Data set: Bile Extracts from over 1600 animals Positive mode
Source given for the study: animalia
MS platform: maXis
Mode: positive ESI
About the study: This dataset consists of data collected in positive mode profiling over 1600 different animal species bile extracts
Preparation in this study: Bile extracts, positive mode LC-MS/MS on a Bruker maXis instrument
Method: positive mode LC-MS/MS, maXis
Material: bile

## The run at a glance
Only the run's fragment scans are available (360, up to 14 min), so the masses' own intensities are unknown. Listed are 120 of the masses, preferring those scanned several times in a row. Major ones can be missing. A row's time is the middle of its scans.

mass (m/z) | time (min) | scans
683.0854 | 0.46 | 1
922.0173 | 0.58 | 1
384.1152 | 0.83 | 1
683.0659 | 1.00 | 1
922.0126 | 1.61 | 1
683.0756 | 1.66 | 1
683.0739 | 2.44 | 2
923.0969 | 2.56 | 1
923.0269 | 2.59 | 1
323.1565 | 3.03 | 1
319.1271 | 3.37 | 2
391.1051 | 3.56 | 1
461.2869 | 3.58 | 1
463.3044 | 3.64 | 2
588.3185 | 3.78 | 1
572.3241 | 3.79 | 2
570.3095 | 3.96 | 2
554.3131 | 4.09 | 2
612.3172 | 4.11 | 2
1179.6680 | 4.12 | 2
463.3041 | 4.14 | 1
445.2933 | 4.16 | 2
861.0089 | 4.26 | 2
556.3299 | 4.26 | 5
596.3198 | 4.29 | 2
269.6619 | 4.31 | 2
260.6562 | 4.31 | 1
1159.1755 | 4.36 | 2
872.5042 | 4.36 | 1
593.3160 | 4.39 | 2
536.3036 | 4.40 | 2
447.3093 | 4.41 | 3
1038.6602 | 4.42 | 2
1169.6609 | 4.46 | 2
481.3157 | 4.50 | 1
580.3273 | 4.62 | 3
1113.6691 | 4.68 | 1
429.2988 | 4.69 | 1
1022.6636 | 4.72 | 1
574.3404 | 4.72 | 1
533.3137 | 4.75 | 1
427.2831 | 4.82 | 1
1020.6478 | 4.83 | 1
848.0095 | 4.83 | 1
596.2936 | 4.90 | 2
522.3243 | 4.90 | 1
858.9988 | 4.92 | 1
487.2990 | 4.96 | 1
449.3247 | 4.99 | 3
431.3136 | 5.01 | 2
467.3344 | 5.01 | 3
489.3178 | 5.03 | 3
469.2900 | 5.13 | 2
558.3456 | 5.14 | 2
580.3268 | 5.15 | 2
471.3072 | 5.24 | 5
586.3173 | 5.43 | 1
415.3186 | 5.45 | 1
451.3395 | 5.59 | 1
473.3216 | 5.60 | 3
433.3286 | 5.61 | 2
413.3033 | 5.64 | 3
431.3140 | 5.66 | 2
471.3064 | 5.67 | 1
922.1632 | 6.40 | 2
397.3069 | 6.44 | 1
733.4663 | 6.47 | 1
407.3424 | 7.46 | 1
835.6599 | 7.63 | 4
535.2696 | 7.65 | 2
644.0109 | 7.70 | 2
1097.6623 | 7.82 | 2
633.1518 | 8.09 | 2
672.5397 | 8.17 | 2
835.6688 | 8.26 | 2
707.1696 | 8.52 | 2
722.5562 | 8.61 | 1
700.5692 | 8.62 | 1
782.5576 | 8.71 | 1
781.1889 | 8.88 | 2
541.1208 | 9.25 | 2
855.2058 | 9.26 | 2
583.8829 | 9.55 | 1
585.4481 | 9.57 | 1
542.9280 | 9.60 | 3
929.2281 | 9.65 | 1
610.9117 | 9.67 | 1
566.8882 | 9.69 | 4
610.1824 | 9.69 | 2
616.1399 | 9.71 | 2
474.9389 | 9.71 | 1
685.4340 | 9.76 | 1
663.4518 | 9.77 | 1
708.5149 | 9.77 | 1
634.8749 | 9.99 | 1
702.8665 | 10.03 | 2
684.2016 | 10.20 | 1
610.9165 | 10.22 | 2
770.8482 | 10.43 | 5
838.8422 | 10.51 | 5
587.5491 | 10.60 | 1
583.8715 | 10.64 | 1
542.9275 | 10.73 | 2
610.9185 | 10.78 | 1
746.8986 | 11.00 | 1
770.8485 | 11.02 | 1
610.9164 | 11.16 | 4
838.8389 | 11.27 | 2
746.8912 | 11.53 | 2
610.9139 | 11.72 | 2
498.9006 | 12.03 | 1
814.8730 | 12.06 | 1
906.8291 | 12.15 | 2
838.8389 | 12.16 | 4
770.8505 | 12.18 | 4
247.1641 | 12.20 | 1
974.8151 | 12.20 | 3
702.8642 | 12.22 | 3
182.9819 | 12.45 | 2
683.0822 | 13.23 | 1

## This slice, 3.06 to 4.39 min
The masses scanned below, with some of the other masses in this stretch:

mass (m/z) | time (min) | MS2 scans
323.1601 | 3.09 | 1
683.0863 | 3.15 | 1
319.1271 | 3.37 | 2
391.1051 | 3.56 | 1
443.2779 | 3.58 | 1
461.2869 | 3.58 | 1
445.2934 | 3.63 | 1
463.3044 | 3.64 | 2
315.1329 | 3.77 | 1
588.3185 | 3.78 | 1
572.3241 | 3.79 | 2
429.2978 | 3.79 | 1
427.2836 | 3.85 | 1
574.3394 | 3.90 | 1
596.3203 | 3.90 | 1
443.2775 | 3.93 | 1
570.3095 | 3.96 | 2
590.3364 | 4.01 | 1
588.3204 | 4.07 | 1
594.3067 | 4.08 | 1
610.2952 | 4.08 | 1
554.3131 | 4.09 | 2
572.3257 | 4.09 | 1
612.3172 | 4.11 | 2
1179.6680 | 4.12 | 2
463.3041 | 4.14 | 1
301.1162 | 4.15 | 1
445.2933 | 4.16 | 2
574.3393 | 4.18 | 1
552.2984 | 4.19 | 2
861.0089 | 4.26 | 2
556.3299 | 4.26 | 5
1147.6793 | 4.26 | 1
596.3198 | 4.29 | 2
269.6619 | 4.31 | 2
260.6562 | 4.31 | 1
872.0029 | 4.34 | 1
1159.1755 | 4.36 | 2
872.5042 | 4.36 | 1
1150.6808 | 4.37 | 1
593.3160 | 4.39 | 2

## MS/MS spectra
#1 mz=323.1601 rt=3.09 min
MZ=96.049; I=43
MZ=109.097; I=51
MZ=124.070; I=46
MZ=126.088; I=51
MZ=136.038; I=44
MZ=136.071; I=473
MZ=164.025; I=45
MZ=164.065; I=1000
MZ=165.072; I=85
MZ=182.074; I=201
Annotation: The ion is C16H23N2O5+. A better scan would help confirm this. Much of the strong signal is not assigned to this ion.

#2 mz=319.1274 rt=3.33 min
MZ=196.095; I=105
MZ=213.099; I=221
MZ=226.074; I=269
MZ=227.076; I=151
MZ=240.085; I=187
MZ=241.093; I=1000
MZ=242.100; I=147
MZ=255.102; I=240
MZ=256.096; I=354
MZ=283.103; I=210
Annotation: C16H19N2O5+; most likely C16H18N2O5 as [M+H]+. No structure assigned.
Structure candidates for C16H18N2O5 [M+H]+, most likely first:
- 9% C=CC1=C(C)C(O)(C=C2NC(=O)C(CCC(=O)O)=C2C)NC1=O
- 8% C=CC1=C(C)C(=O)NC1(O)C=C1NC(=O)C(CCC(=O)O)=C1C
- 5% C=CC1=C(C)C(=O)NC1=CC1(O)NC(=O)C(CCC(=O)O)=C1C
- 78% something else
Peak formulas, by exact mass:
- 256.096 C15H14NO3+ loss of CH5NO2
- 242.100 C11H16NO5+ loss of C5H3N
- 240.085 C11H14NO5+ loss of C5H5N
- 196.095 C10H14NO3+

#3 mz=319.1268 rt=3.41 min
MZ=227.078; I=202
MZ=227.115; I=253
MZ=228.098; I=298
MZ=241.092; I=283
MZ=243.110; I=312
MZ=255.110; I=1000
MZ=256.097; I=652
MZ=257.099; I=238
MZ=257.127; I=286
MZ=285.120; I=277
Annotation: C16H19N2O5+; most likely C16H18N2O5 as [M+H]+. No structure assigned.
Peak formulas, by exact mass:
- 257.127 C15H17N2O2+ loss of CH2O3
- 256.097 C15H14NO3+ loss of CH5NO2

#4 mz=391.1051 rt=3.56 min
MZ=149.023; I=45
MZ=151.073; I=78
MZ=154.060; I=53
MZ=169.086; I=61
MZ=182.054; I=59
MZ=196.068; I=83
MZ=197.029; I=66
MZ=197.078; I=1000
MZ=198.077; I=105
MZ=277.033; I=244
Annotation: Formula candidates: C17H19N4O5S+, score 0.12. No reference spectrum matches.

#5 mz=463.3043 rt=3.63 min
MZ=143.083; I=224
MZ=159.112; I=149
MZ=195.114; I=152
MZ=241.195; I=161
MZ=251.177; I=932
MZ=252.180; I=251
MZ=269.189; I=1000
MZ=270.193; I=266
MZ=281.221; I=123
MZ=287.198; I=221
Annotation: C27H43O6+; most likely C27H42O6 as [M+H]+. No structure assigned.
Peak formulas, by exact mass:
- 287.198 C19H27O2+
- 269.189 C19H25O+
- 251.177 C19H23+
- 241.195 C18H25+

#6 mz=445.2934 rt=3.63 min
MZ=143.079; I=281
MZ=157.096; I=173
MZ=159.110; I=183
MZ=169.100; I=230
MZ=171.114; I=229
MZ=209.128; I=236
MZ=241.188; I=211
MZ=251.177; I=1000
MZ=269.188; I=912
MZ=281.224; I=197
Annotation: Ion formula probably C27H41O5+.
Peak formulas, by exact mass:
- 281.224 C21H29+
- 269.188 C19H25O+
- 251.177 C19H23+
- 169.100 C13H13+

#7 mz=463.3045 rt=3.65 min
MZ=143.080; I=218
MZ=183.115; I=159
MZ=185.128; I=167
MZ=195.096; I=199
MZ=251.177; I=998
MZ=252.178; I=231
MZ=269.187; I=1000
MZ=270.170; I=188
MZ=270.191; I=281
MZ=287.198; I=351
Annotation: C27H43O6+; most likely C27H42O6 as [M+H]+. No structure assigned. A better scan would help confirm this.
Peak formulas, by exact mass:
- 287.198 C19H27O2+
- 269.187 C19H25O+
- 251.177 C19H23+
- 183.115 C14H15+

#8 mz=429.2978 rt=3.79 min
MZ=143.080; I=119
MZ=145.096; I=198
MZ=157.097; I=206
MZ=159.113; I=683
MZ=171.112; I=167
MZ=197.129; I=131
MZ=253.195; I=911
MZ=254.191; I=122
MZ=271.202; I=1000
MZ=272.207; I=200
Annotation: C27H41O4+; most likely C27H40O4 as [M+H]+. No structure assigned. Much of the strong signal is not assigned to this ion.

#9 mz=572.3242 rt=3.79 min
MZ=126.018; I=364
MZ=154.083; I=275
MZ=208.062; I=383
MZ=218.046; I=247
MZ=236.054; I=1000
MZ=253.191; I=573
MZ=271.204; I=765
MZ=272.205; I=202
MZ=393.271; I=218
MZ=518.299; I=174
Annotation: C29H50NO8S+; most likely C29H49NO8S as [M+H]+. No structure assigned. Likely class: Steroids and steroid derivatives.
Peak formulas, by exact mass:
- 271.204 C19H27O+
- 126.018 C5H4NO3+

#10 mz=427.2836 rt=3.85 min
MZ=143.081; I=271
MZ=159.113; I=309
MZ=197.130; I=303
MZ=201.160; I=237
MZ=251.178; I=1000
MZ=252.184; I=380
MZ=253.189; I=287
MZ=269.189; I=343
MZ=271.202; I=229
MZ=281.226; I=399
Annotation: Ion formula probably C27H39O4+. Much of the strong signal is not assigned to this ion.

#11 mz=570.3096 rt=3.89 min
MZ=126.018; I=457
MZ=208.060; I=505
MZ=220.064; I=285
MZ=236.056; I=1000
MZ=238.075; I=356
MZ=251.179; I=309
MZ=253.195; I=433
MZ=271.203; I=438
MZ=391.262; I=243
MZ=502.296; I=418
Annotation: Ion formula probably C29H48NO8S+. A better scan would help confirm this.
Peak formulas, by exact mass:
- 391.262 C27H35O2+
- 271.203 C19H27O+
- 253.195 C19H25+
- 251.179 C19H23+
- 238.075 C8H16NO5S+
- 220.064 C8H14NO4S+
- 208.060 C10H10NO4+
- 126.018 C5H4NO3+

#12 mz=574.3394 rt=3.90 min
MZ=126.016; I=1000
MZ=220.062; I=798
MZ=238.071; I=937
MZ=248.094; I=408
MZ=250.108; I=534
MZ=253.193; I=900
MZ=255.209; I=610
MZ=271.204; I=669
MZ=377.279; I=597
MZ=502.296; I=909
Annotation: Likely CC(CCC(O)C(C)C(=O)NCCS(=O)(=O)O)C1CCC2C3C(O)CC4CC(O)CCC4(C)C3CC(O)C12C or a close isomer (C29H51NO8S, [M+H]+). Likely class: Steroids and steroid derivatives.
Peak formulas, by exact mass:
- 502.296 C29H44NO4S+
- 271.204 C19H27O+
- 255.209 C19H27+
- 253.193 C19H25+
- 250.108 C13H16NO4+
- 238.071 C11H12NO5+

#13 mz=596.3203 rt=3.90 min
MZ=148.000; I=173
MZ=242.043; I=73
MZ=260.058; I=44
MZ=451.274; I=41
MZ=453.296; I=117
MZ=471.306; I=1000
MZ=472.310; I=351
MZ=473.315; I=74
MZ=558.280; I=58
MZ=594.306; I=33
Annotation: Comes out with scan 12, and together they fit one molecule, C29H51NO8S, as [M+H]+ there and [M+Na]+ here. [M+Na]+ of C29H51NO8S; a weak lead is CC(CCC(O)C(C)C(=O)NCCS(=O)(=O)O)C1CCC2C3C(O)CC4CC(O)CCC4(C)C3CC(O)C12C or something close to it. Likely class: Steroids and steroid derivatives.
Peak formulas, by exact mass:
- 148.000 C5H3NNaO3+

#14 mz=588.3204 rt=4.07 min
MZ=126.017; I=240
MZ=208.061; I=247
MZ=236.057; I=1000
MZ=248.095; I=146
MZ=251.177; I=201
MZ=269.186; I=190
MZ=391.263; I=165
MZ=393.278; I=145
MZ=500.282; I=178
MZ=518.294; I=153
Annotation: Ion formula probably C27H51NNaO9S+. This ion alone may not settle the call.

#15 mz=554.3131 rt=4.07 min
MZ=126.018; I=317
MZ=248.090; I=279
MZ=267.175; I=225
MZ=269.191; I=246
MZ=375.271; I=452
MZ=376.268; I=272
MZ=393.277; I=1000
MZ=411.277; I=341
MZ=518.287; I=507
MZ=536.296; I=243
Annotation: Ion formula probably C29H48NO7S+.
Peak formulas, by exact mass:
- 393.277 C27H37O2+
- 248.090 C13H14NO4+
- 126.018 C5H4NO3+

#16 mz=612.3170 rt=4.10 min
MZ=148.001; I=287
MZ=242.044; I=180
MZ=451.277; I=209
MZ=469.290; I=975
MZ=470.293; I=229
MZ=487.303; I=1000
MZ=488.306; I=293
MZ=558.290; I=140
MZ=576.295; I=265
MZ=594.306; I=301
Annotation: C29H51NNaO9S+; most likely C29H51NO9S as [M+Na]+. No structure assigned. Likely class: Steroids and steroid derivatives.
Peak formulas, by exact mass:
- 594.306 C29H49NNaO8S+ loss of H2O
- 148.001 C5H3NNaO3+

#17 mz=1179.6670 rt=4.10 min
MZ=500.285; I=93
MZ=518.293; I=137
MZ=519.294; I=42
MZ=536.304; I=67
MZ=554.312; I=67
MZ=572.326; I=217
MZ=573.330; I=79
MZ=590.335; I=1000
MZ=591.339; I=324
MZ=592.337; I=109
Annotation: Comes out with scan 16, and the two masses fit one molecule, C29H51NO9S, as [M+Na]+ there and [2M+H]+ here. The ion is then C58H103N2O18S2+.

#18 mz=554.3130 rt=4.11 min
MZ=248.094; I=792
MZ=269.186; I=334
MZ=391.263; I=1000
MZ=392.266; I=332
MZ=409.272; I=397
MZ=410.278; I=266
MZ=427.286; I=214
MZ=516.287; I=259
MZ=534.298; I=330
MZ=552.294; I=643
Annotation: Ion formula probably C29H48NO7S+. A better scan would help confirm this.
Peak formulas, by exact mass:
- 409.272 C27H37O3+

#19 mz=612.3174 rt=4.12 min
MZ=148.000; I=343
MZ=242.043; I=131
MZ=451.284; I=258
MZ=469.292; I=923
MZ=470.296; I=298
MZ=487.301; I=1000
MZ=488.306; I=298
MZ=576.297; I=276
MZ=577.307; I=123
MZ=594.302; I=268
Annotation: C29H51NNaO9S+; most likely C29H51NO9S as [M+Na]+. No structure assigned. Likely class: Steroids and steroid derivatives.
Peak formulas, by exact mass:
- 594.302 C29H49NNaO8S+ loss of H2O
- 148.000 C5H3NNaO3+

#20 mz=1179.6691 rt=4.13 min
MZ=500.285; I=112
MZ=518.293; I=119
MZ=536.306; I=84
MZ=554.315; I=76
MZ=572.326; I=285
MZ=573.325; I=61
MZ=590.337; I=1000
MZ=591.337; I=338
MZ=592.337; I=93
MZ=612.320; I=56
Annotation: Appears at about the same time as scan 16, and the two masses fit one molecule, C29H51NO9S, as [M+Na]+ there and [2M+H]+ here. So this ion is probably C58H103N2O18S2+.

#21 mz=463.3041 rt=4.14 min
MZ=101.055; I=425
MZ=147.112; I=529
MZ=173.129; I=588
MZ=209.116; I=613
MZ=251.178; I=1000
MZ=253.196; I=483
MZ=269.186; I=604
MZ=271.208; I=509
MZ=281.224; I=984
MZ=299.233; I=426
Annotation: Ion formula probably C27H43O6+. A better scan would help confirm this. Much of the strong signal is not assigned to this ion.

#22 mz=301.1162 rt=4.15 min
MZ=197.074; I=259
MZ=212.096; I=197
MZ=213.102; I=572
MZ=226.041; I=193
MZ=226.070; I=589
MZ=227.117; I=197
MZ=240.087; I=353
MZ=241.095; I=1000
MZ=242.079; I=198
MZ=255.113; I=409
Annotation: C16H17N2O4+; most likely C16H16N2O4 as [M+H]+. No structure assigned.
Peak formulas, by exact mass:
- 255.113 C15H15N2O2+ loss of CH2O2
- 242.079 C14H12NO3+ loss of C2H5NO
- 241.095 C14H13N2O2+ loss of C2H4O2
- 227.117 C14H15N2O+ loss of C2H2O3
- 213.102 C13H13N2O+ loss of C3H4O3

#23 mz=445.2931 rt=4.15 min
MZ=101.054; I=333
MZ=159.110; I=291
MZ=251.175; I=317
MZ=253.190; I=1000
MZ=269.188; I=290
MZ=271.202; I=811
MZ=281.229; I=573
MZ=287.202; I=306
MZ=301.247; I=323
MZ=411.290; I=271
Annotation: Ion formula probably C27H41O5+. This ion alone may not settle the call. Much of the strong signal is not assigned to this ion.

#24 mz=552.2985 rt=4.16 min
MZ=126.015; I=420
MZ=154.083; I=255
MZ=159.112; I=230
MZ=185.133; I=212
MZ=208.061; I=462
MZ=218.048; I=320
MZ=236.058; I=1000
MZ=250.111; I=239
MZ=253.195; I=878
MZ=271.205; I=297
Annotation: C27H47NNaO7S+; most likely C27H47NO7S as [M+Na]+. No structure assigned. Likely class: Steroids and steroid derivatives. A better scan would help confirm this.
Structure candidates for C27H47NO7S [M+Na]+, most likely first:
- 24% CC(CCC(=O)NC(CO)CS(=O)(=O)O)C1CCC2C3CCC4CC(O)CCC4(C)C3CC(O)C12C
- 9% CC(CCC(=O)NC(CO)CS(=O)(=O)O)C1CCC2C3C(O)CC4CC(O)CCC4(C)C3CCC12C (in silico)
- 67% something else
Peak formulas, by exact mass:
- 250.111 C10H20NO4S+
- 236.058 C8H14NO5S+
- 208.061 C10H10NO4+
- 185.133 C14H17+
- 154.083 C6H13NNaO2+
- 126.015 C3H5NNaO3+

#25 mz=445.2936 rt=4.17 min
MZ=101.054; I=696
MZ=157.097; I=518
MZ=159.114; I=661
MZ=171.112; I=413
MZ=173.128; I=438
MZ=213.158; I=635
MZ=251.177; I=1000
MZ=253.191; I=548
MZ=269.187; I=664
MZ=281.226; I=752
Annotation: Ion formula probably C27H41O5+. This ion alone may not settle the call. Much of the strong signal is not assigned to this ion.

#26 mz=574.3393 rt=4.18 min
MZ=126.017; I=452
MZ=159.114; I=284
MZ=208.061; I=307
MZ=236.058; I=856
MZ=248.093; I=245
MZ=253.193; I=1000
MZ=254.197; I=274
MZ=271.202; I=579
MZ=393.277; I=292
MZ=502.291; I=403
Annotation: Likely CC(CCC(O)C(C)C(=O)NCCS(=O)(=O)O)C1CCC2C3C(O)CC4CC(O)CCC4(C)C3CC(O)C12C or a close isomer (C29H51NO8S, [M+H]+). Likely class: Steroids and steroid derivatives.
Peak formulas, by exact mass:
- 393.277 C27H37O2+
- 253.193 C19H25+
- 236.058 C8H14NO5S+
- 208.061 C10H10NO4+
- 126.017 C5H4NO3+

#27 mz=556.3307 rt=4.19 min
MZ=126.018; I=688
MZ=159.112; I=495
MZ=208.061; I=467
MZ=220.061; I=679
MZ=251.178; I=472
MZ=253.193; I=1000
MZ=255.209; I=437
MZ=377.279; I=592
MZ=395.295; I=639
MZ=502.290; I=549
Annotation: Ion formula probably C29H50NO7S+. Likely class: Steroids and steroid derivatives.
Structure candidates for C29H51NO8S [M+H-H2O]+, most likely first:
- 14% CC(CCC(O)C(C)C(=O)NCCS(=O)(=O)O)C1CCC2C3C(O)CC4CC(O)CCC4(C)C3CC(O)C12C
- 86% something else
Peak formulas, by exact mass:
- 255.209 C19H27+
- 253.193 C19H25+
- 251.178 C19H23+
- 220.061 C11H10NO4+
- 208.061 C10H10NO4+
- 126.018 C5H4NO3+

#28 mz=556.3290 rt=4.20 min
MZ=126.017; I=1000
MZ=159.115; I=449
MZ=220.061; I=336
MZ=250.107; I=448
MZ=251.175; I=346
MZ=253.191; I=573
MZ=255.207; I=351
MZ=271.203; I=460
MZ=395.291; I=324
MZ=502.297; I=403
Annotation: [M+H-H2O]+ of C29H51NO8S; a weak lead is CC(CCC(O)C(C)C(=O)NCCS(=O)(=O)O)C1CCC2C3C(O)CC4CC(O)CCC4(C)C3CC(O)C12C or something close to it. Likely class: Steroids and steroid derivatives.
Peak formulas, by exact mass:
- 502.297 C29H44NO4S+ loss of 3 H2O
- 395.291 C27H39O2+
- 271.203 C19H27O+
- 250.107 C13H16NO4+
- 220.061 C11H10NO4+
- 159.115 C12H15+
- 126.017 C5H4NO3+

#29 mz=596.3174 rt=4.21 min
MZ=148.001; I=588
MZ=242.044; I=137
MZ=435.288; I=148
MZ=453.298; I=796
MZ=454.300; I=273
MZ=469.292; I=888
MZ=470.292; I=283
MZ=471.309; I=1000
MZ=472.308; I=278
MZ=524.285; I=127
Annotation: [M+Na]+ of C29H51NO8S; a weak lead is CC(CCC(O)C(C)C(=O)NCCS(=O)(=O)O)C1CCC2C3C(O)CC4CC(O)CCC4(C)C3CC(O)C12C or something close to it. Likely class: Steroids and steroid derivatives.
Peak formulas, by exact mass:
- 148.001 C5H3NNaO3+

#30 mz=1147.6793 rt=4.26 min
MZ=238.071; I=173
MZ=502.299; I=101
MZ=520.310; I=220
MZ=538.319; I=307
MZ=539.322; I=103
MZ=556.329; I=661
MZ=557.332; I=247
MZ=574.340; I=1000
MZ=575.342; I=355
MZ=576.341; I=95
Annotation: Appears at about the same time as scan 28, and the two masses fit one molecule, C29H51NO8S, as [M+H-H2O]+ there and [2M+H]+ here. That would make the ion C58H103N2O16S2+.

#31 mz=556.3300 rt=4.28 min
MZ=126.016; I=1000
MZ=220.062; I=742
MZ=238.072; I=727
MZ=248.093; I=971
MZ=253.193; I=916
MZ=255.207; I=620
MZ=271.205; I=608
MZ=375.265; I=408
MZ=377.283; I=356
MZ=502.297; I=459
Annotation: [M+H-H2O]+ of C29H51NO8S; a weak lead is CC(CCC(O)C(C)C(=O)NCCS(=O)(=O)O)C1CCC2C3C(O)CC4CC(O)CCC4(C)C3CC(O)C12C or something close to it. A better scan would help confirm this.
Peak formulas, by exact mass:
- 502.297 C29H44NO4S+ loss of 3 H2O
- 377.283 C27H37O+
- 375.265 C27H35O+
- 271.205 C19H27O+
- 253.193 C19H25+
- 238.072 C11H12NO5+
- 220.062 C8H14NO4S+

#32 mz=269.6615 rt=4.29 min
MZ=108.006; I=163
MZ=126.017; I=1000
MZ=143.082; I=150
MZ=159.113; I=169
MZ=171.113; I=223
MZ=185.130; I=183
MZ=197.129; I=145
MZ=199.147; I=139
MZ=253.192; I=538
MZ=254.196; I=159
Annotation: Formula: undetermined. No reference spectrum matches.

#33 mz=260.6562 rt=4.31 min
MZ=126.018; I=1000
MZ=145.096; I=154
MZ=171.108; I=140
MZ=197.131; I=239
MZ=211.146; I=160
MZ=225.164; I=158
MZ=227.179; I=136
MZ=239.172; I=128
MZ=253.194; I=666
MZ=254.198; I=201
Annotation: Formula: undetermined. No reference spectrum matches.

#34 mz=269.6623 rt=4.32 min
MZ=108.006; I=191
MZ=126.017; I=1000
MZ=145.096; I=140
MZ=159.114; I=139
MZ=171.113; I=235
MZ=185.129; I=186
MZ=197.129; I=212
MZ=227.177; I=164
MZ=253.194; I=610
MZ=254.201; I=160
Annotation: Formula: undetermined. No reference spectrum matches.

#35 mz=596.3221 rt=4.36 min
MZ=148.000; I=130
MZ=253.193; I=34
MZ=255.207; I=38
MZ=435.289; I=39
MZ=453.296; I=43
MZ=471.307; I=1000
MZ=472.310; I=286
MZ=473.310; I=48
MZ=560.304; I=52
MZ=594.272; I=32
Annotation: C29H51NNaO8S+; most likely C29H51NO8S as [M+Na]+. No structure assigned. Likely class: Steroids and steroid derivatives.
Structure candidates for C29H51NO8S [M+Na]+, most likely first:
- 7% CC(CCC(O)C(C)C1C(O)CC2C3C(O)CC4CC(O)CCC4(C)C3CCC21C)C(=O)NCCS(=O)(=O)O (in silico)
- 4% CC(CCC(O)C(C)C1CCC2C3C(O)CC4CC(O)CCC4(C)C3CC(O)C12C)C(=O)NCCS(=O)(=O)O (in silico)
- 4% CC(CCCC(C)C1CC(O)C2C3CC(O)C4(O)CC(O)CCC4(C)C3CCC12C)C(=O)NCCS(=O)(=O)O
- 85% something else
Peak formulas, by exact mass:
- 148.000 C5H3NNaO3+

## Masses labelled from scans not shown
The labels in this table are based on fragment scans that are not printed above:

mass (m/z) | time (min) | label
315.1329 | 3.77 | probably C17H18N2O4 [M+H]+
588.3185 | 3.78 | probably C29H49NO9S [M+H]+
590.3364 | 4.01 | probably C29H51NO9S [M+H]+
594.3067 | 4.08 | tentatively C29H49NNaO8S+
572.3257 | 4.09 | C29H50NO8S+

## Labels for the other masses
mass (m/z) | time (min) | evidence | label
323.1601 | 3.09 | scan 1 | probably C16H23N2O5+ (the spectrum may be mixed)
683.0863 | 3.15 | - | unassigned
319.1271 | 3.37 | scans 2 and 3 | probably C16H18N2O5 [M+H]+
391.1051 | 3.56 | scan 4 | unassigned
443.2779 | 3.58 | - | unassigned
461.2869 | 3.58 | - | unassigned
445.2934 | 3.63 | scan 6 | tentatively C27H41O5+
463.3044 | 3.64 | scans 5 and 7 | probably C27H42O6 [M+H]+
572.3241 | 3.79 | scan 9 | probably C29H49NO8S [M+H]+
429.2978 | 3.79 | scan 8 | probably C27H40O4 [M+H]+ (the spectrum may be mixed)
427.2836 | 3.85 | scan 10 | tentatively C27H39O4+ (the spectrum may be mixed)
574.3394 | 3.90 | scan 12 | likely CC(CCC(O)C(C)C(=O)NCCS(=O)(=O)O)C1CCC2C3C(O)CC4CC(O)CCC4(C)C3CC(O)C12C or an isomer, C29H51NO8S [M+H]+
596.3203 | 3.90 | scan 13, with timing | probably [M+Na]+ of the molecule that gives 574.3394 (C29H51NO8S)
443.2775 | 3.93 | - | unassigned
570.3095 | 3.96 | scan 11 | tentatively C29H48NO8S+
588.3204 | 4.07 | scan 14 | tentatively C27H51NNaO9S+
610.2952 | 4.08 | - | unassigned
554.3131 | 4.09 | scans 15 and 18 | tentatively C29H48NO7S+
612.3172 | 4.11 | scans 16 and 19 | probably C29H51NO9S [M+Na]+
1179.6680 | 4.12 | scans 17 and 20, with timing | probably [2M+H]+ of the molecule that gives 612.3172 (C29H51NO9S)
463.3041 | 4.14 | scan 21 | tentatively C27H43O6+ (the spectrum may be mixed)
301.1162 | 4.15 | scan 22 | probably C16H16N2O4 [M+H]+
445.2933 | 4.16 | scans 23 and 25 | tentatively C27H41O5+ (the spectrum may be mixed)
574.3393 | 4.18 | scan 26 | likely CC(CCC(O)C(C)C(=O)NCCS(=O)(=O)O)C1CCC2C3C(O)CC4CC(O)CCC4(C)C3CC(O)C12C or an isomer, C29H51NO8S [M+H]+
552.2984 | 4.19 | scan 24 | probably C27H47NO7S [M+Na]+
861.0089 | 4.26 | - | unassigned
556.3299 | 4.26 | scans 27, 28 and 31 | tentatively CC(CCC(O)C(C)C(=O)NCCS(=O)(=O)O)C1CCC2C3C(O)CC4CC(O)CCC4(C)C3CC(O)C12C or an isomer, C29H51NO8S [M+H-H2O]+
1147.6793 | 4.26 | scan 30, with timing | probably [2M+H]+ of the molecule that gives 556.3299 (C29H51NO8S)
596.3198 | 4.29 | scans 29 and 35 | tentatively CC(CCC(O)C(C)C(=O)NCCS(=O)(=O)O)C1CCC2C3C(O)CC4CC(O)CCC4(C)C3CC(O)C12C or an isomer, C29H51NO8S [M+Na]+
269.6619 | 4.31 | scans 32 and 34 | unassigned
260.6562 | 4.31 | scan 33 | unassigned
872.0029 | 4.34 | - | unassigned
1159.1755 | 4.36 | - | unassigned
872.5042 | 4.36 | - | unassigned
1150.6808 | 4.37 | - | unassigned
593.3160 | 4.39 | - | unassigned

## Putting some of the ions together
- At 3.90 min, 2 masses probably come from one molecule, likely CC(CCC(O)C(C)C(=O)NCCS(=O)(=O)O)C1CCC2C3C(O)CC4CC(O)CCC4(C)C3CC(O)C12C or an isomer (C29H51NO8S): 574.3394 [M+H]+ and 596.3203 [M+Na]+.
- At 4.11 min, 2 masses probably come from one molecule, C29H51NO9S: 612.3172 [M+Na]+ and 1179.6680 [2M+H]+.
- At 4.26 min, 2 masses probably come from one molecule, tentatively CC(CCC(O)C(C)C(=O)NCCS(=O)(=O)O)C1CCC2C3C(O)CC4CC(O)CCC4(C)C3CC(O)C12C or an isomer (C29H51NO8S): 556.3299 [M+H-H2O]+ and 1147.6793 [2M+H]+.